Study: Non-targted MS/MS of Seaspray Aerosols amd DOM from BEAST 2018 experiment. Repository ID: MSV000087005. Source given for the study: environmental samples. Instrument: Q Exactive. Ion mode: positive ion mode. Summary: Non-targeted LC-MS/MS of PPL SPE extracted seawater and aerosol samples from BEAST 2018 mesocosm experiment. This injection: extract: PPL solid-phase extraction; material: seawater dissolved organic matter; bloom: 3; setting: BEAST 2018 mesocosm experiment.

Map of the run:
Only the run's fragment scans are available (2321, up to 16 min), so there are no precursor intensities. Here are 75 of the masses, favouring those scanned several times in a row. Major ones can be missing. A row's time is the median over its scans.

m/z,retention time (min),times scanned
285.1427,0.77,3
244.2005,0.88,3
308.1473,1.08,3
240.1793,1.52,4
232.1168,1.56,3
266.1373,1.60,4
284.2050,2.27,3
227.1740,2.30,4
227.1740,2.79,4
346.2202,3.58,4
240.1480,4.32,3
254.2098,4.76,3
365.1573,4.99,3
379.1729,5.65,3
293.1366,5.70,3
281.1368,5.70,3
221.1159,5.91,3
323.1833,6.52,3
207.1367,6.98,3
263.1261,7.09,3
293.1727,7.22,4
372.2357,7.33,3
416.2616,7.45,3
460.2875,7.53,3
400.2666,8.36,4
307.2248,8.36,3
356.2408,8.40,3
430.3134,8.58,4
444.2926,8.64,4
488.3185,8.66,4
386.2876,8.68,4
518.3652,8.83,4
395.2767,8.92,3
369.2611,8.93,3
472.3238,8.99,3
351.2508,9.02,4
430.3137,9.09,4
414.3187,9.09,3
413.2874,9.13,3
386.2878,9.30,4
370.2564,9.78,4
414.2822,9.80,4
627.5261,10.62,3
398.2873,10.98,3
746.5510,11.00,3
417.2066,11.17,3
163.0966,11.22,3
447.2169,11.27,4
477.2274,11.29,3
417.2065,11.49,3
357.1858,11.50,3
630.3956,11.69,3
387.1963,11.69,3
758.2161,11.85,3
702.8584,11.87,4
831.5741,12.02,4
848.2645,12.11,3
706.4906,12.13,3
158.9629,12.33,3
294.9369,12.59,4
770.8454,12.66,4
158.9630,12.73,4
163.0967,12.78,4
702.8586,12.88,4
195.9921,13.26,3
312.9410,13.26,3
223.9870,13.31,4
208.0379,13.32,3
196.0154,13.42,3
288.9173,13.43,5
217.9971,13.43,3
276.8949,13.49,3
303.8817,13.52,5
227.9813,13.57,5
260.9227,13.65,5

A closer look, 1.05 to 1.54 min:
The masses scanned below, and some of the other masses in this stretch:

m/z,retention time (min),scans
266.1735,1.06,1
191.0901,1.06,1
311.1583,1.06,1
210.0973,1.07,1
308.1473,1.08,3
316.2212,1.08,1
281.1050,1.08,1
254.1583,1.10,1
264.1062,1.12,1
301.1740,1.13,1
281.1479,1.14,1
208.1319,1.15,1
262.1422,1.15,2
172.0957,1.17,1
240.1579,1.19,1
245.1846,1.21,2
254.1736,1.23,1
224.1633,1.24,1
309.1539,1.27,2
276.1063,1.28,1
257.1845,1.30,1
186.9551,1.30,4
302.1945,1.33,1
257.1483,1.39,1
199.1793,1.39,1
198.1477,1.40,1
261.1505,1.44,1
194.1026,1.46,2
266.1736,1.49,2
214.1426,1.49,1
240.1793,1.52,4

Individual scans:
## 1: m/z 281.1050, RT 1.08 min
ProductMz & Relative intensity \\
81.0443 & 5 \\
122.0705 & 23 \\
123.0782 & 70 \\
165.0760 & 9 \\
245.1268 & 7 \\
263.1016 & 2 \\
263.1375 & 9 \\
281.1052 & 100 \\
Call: [M+H]+ of C12H16N4O2S; best candidate, uncertain: Cc1ncc(Cn2c(C)c(CCO)sc2=O)c(N)n1.
Annotated peaks: 281.1052 precursor | 165.0760 C7H9N4O+ | 123.0782 C6H9N3+• | 122.0705 C6H8N3+ | 81.0443 C4H5N2+
Chance of each structure for C12H16N4O2S [M+H]+: Cc1ncc(Cn2c(C)c(CCO)sc2=O)c(N)n1: 0.65 | none of these: 0.35

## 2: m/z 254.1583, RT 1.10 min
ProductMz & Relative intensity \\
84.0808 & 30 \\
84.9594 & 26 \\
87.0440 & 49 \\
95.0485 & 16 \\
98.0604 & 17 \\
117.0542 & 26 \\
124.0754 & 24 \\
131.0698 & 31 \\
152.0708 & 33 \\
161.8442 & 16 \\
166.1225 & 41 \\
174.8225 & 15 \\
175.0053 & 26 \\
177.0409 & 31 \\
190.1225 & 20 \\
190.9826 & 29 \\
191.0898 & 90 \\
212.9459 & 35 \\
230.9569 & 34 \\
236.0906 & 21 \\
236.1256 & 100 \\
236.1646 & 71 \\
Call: Ion formula C10H24NO6+; adduct and structure open. This scan alone may not settle the call.

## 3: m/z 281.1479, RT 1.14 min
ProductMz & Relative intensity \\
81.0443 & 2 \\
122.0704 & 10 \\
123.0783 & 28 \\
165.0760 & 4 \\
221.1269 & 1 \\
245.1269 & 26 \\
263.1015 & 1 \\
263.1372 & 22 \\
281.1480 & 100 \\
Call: Ion formula C14H21N2O4+; adduct and structure open.
Annotated peaks: 281.1480 precursor | 263.1372 C14H19N2O3+ loss of H2O | 245.1269 C14H17N2O2+ loss of 2 H2O | 81.0443 C4H5N2+

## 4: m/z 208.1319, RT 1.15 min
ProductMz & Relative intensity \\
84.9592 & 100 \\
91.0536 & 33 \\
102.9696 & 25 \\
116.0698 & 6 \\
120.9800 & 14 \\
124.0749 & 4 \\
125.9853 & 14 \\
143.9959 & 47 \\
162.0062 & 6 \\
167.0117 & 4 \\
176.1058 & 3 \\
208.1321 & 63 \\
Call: Ion formula C12H18NO2+; adduct and structure open. Some main peaks are unassigned, so the spectrum may be mixed.

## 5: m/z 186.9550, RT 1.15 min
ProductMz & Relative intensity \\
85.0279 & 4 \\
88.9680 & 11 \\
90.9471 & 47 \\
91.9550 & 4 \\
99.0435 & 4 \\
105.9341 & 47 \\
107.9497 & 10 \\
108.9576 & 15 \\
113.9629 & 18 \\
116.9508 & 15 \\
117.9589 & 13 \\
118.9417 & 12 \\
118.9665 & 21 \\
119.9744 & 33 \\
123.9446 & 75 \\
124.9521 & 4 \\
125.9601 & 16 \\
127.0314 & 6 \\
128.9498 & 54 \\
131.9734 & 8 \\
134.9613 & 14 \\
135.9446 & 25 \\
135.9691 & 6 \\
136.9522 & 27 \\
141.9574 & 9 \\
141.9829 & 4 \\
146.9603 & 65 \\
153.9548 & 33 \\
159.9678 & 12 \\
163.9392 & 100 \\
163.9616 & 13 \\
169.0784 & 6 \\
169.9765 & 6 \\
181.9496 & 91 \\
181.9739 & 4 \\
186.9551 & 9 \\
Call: Likely inorganic or metal-containing ion.

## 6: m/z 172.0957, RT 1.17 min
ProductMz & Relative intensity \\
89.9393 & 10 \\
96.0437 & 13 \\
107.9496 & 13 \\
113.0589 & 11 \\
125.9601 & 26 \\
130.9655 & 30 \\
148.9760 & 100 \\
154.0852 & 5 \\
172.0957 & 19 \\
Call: Ion formula probably C8H14NO3+. Some main peaks are unassigned, so the spectrum may be mixed.

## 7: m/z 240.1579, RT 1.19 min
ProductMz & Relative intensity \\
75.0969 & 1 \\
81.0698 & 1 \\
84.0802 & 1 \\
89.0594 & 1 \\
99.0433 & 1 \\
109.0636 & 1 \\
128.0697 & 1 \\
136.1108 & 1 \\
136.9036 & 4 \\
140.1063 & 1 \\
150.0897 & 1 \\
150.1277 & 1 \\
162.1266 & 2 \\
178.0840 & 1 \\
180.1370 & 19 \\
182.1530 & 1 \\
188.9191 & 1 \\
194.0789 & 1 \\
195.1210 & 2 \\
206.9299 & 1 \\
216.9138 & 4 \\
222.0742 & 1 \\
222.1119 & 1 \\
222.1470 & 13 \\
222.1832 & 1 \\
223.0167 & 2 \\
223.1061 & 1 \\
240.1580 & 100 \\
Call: Ion formula probably C13H22NO3+.
Annotated peaks: 240.1580 precursor | 222.1470 C13H20NO2+ loss of H2O | 182.1530 C11H20NO+ loss of C2H2O2 | 180.1370 C11H18NO+ loss of C2H4O2 | 162.1266 C11H16N+ loss of C2H6O3 | 140.1063 C8H14NO+ | 136.1108 C9H14N+ | 128.0697 C6H10NO2+ | 109.0636 C7H9O+ | 99.0433 C5H7O2+ | 84.0802 C5H10N+

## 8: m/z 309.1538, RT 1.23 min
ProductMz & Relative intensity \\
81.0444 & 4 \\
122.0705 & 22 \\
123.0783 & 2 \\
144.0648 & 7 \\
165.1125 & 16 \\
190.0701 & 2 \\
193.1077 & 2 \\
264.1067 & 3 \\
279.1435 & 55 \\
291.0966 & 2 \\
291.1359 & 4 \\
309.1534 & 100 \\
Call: Ion formula probably C14H21N4O4+.
Annotated peaks: 309.1534 precursor | 279.1435 C13H19N4O3+ loss of CH2O | 193.1077 C9H13N4O+ | 165.1125 C8H13N4+ | 144.0648 C6H10NO3+ | 122.0705 C6H8N3+ | 81.0444 C4H5N2+

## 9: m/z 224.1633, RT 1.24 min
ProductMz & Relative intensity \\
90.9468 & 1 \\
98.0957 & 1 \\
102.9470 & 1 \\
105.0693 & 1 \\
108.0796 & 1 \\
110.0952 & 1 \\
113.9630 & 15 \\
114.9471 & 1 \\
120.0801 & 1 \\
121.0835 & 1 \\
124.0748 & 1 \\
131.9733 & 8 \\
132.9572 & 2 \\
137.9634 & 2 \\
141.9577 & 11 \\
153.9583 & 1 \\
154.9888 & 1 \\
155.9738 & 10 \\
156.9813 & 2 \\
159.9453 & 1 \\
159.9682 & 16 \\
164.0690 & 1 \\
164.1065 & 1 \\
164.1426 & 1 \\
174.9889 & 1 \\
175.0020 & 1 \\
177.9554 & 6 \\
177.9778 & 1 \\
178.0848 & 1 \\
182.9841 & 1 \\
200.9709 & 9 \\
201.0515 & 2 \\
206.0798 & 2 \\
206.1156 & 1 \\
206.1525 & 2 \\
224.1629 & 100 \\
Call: Ion formula probably C13H22NO2+. The call may need more than this one scan.

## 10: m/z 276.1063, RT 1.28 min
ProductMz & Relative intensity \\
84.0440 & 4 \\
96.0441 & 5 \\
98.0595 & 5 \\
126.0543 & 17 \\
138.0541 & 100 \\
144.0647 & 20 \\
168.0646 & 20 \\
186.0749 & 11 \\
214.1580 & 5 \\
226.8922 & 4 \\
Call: Likely N-Acetylmuramic Acid, CC(=O)NC1C(O)OC(CO)C(O)C1OC(C)C(=O)O (C11H19NO8, [M+H-H2O]+).
Annotated peaks: 186.0749 C8H12NO4+ loss of C3H6O3 | 168.0646 C8H10NO3+ | 144.0647 C6H10NO3+ | 138.0541 C7H8NO2+ | 126.0543 C6H8NO2+ | 98.0595 C5H8NO+ | 96.0441 C5H6NO+ | 84.0440 C4H6NO+
Chance of each structure: N-Acetylmuramic Acid, CC(=O)NC1C(O)OC(CO)C(O)C1OC(C)C(=O)O as [M+H-H2O]+: 0.77 | CC(O)=NC1C2OCC(O2)C(O)C1OC(C)C(=O)O as [M+H]+: 0.13 | none of these: 0.10

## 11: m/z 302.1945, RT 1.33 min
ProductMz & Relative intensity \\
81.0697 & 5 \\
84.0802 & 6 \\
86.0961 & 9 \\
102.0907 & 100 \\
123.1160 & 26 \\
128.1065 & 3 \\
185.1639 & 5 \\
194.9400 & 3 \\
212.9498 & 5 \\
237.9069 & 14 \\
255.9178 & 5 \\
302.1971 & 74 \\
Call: By mass alone: 123.1160 C9H15+, 102.0907 C5H12NO+, 86.0961 C5H12N+, 84.0802 C5H10N+. Ranked ion formulas (unconfirmed): C15H28NO5+, score 0.49. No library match.

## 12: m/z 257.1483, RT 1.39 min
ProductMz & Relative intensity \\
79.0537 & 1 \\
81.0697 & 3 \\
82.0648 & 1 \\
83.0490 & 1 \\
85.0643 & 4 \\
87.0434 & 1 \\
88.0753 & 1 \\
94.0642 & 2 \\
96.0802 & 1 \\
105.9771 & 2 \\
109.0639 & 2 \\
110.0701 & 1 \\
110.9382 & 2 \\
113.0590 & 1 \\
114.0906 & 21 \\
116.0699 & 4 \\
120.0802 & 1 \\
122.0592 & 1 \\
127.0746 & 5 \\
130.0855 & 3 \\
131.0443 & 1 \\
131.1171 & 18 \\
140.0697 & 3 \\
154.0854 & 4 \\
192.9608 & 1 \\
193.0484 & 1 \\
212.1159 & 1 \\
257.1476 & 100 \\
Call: Ranked ion formulas (unconfirmed): C12H21N2O4+, score 0.85. If right, neutral C12H20N2O4, [M+H]+. Under C12H21N2O4+: peaks explained: 154.0854 C8H12NO2+, 140.0697 C7H10NO2+, 131.1171 C6H15N2O+, 131.0443 C4H7N2O3+, 130.0855 C6H12NO2+, 127.0746 C7H11O2+, 122.0592 C7H8NO+, 116.0699 C5H10NO2+, 114.0906 C6H12NO+, 109.0639 C7H9O+, 96.0802 C6H10N+, 94.0642 C6H8N+, 88.0753 C4H10NO+, 85.0643 C5H9O+, 82.0648 C5H8N+, 81.0697 C6H9+. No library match.

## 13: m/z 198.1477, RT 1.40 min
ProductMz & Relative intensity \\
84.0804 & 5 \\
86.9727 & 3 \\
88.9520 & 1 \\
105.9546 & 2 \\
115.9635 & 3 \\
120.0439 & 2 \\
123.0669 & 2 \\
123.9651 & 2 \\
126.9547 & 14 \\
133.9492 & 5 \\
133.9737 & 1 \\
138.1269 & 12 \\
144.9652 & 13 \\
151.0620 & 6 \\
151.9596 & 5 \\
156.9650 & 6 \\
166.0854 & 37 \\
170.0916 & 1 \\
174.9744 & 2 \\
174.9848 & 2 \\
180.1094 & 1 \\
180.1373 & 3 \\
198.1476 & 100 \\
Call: Ion formula probably C11H20NO2+. Another ion of the same compound would help confirm this.

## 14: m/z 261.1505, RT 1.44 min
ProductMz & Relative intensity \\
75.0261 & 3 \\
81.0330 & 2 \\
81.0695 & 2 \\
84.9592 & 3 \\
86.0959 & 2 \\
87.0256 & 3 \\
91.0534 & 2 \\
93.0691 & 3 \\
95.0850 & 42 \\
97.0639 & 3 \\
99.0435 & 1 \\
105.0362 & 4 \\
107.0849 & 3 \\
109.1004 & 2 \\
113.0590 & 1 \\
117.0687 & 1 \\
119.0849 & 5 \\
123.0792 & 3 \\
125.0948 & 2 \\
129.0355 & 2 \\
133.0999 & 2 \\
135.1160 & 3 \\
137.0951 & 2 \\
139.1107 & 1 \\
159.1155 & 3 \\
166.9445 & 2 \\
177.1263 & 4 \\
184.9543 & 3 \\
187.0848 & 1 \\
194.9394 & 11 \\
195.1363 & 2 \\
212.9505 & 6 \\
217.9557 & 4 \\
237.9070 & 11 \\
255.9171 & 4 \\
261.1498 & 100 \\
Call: By mass alone: 97.0639 C6H9O+, 95.0850 C7H11+, 81.0695 C6H9+. Ranked ion formulas (unconfirmed): C13H25O3S+, score 0.18. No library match.

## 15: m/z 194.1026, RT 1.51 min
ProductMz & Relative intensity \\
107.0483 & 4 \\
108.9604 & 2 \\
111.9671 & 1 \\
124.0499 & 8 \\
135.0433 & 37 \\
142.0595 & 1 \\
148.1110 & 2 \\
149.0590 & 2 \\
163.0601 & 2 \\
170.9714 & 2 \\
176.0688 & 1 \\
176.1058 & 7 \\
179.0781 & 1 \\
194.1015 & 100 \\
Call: Ion formula probably C8H12N5O+. This scan alone may not settle the call.

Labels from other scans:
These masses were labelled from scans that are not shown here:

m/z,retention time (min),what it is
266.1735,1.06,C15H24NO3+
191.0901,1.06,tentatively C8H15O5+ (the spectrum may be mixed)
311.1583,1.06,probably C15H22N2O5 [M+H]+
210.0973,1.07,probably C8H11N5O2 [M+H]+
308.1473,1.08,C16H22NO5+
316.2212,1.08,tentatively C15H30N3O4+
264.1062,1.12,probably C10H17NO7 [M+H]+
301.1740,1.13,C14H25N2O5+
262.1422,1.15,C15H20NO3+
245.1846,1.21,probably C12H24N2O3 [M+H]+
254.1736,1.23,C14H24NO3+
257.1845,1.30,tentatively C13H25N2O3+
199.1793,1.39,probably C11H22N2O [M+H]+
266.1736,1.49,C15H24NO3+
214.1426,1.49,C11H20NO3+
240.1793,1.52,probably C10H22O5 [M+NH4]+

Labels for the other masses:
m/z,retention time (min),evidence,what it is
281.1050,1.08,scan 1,"tentatively Cc1ncc(Cn2c(C)c(CCO)sc2=O)c(N)n1, C12H16N4O2S [M+H]+"
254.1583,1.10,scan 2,probably C10H24NO6+
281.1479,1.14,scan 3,C14H21N2O4+
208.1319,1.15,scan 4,probably C12H18NO2+ (the spectrum may be mixed)
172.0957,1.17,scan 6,tentatively C8H14NO3+ (the spectrum may be mixed)
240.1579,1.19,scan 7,tentatively C13H22NO3+
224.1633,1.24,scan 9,tentatively C13H22NO2+
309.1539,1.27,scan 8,tentatively C14H21N4O4+
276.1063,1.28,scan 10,"likely N-Acetylmuramic Acid, C11H19NO8 [M+H-H2O]+"
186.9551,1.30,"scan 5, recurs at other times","probably an inorganic or metal-containing ion (perhaps background, or a peak's tail)"
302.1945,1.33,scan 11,unknown
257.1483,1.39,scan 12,unknown
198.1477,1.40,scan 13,tentatively C11H20NO2+
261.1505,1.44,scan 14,unknown
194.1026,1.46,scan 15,tentatively C8H12N5O+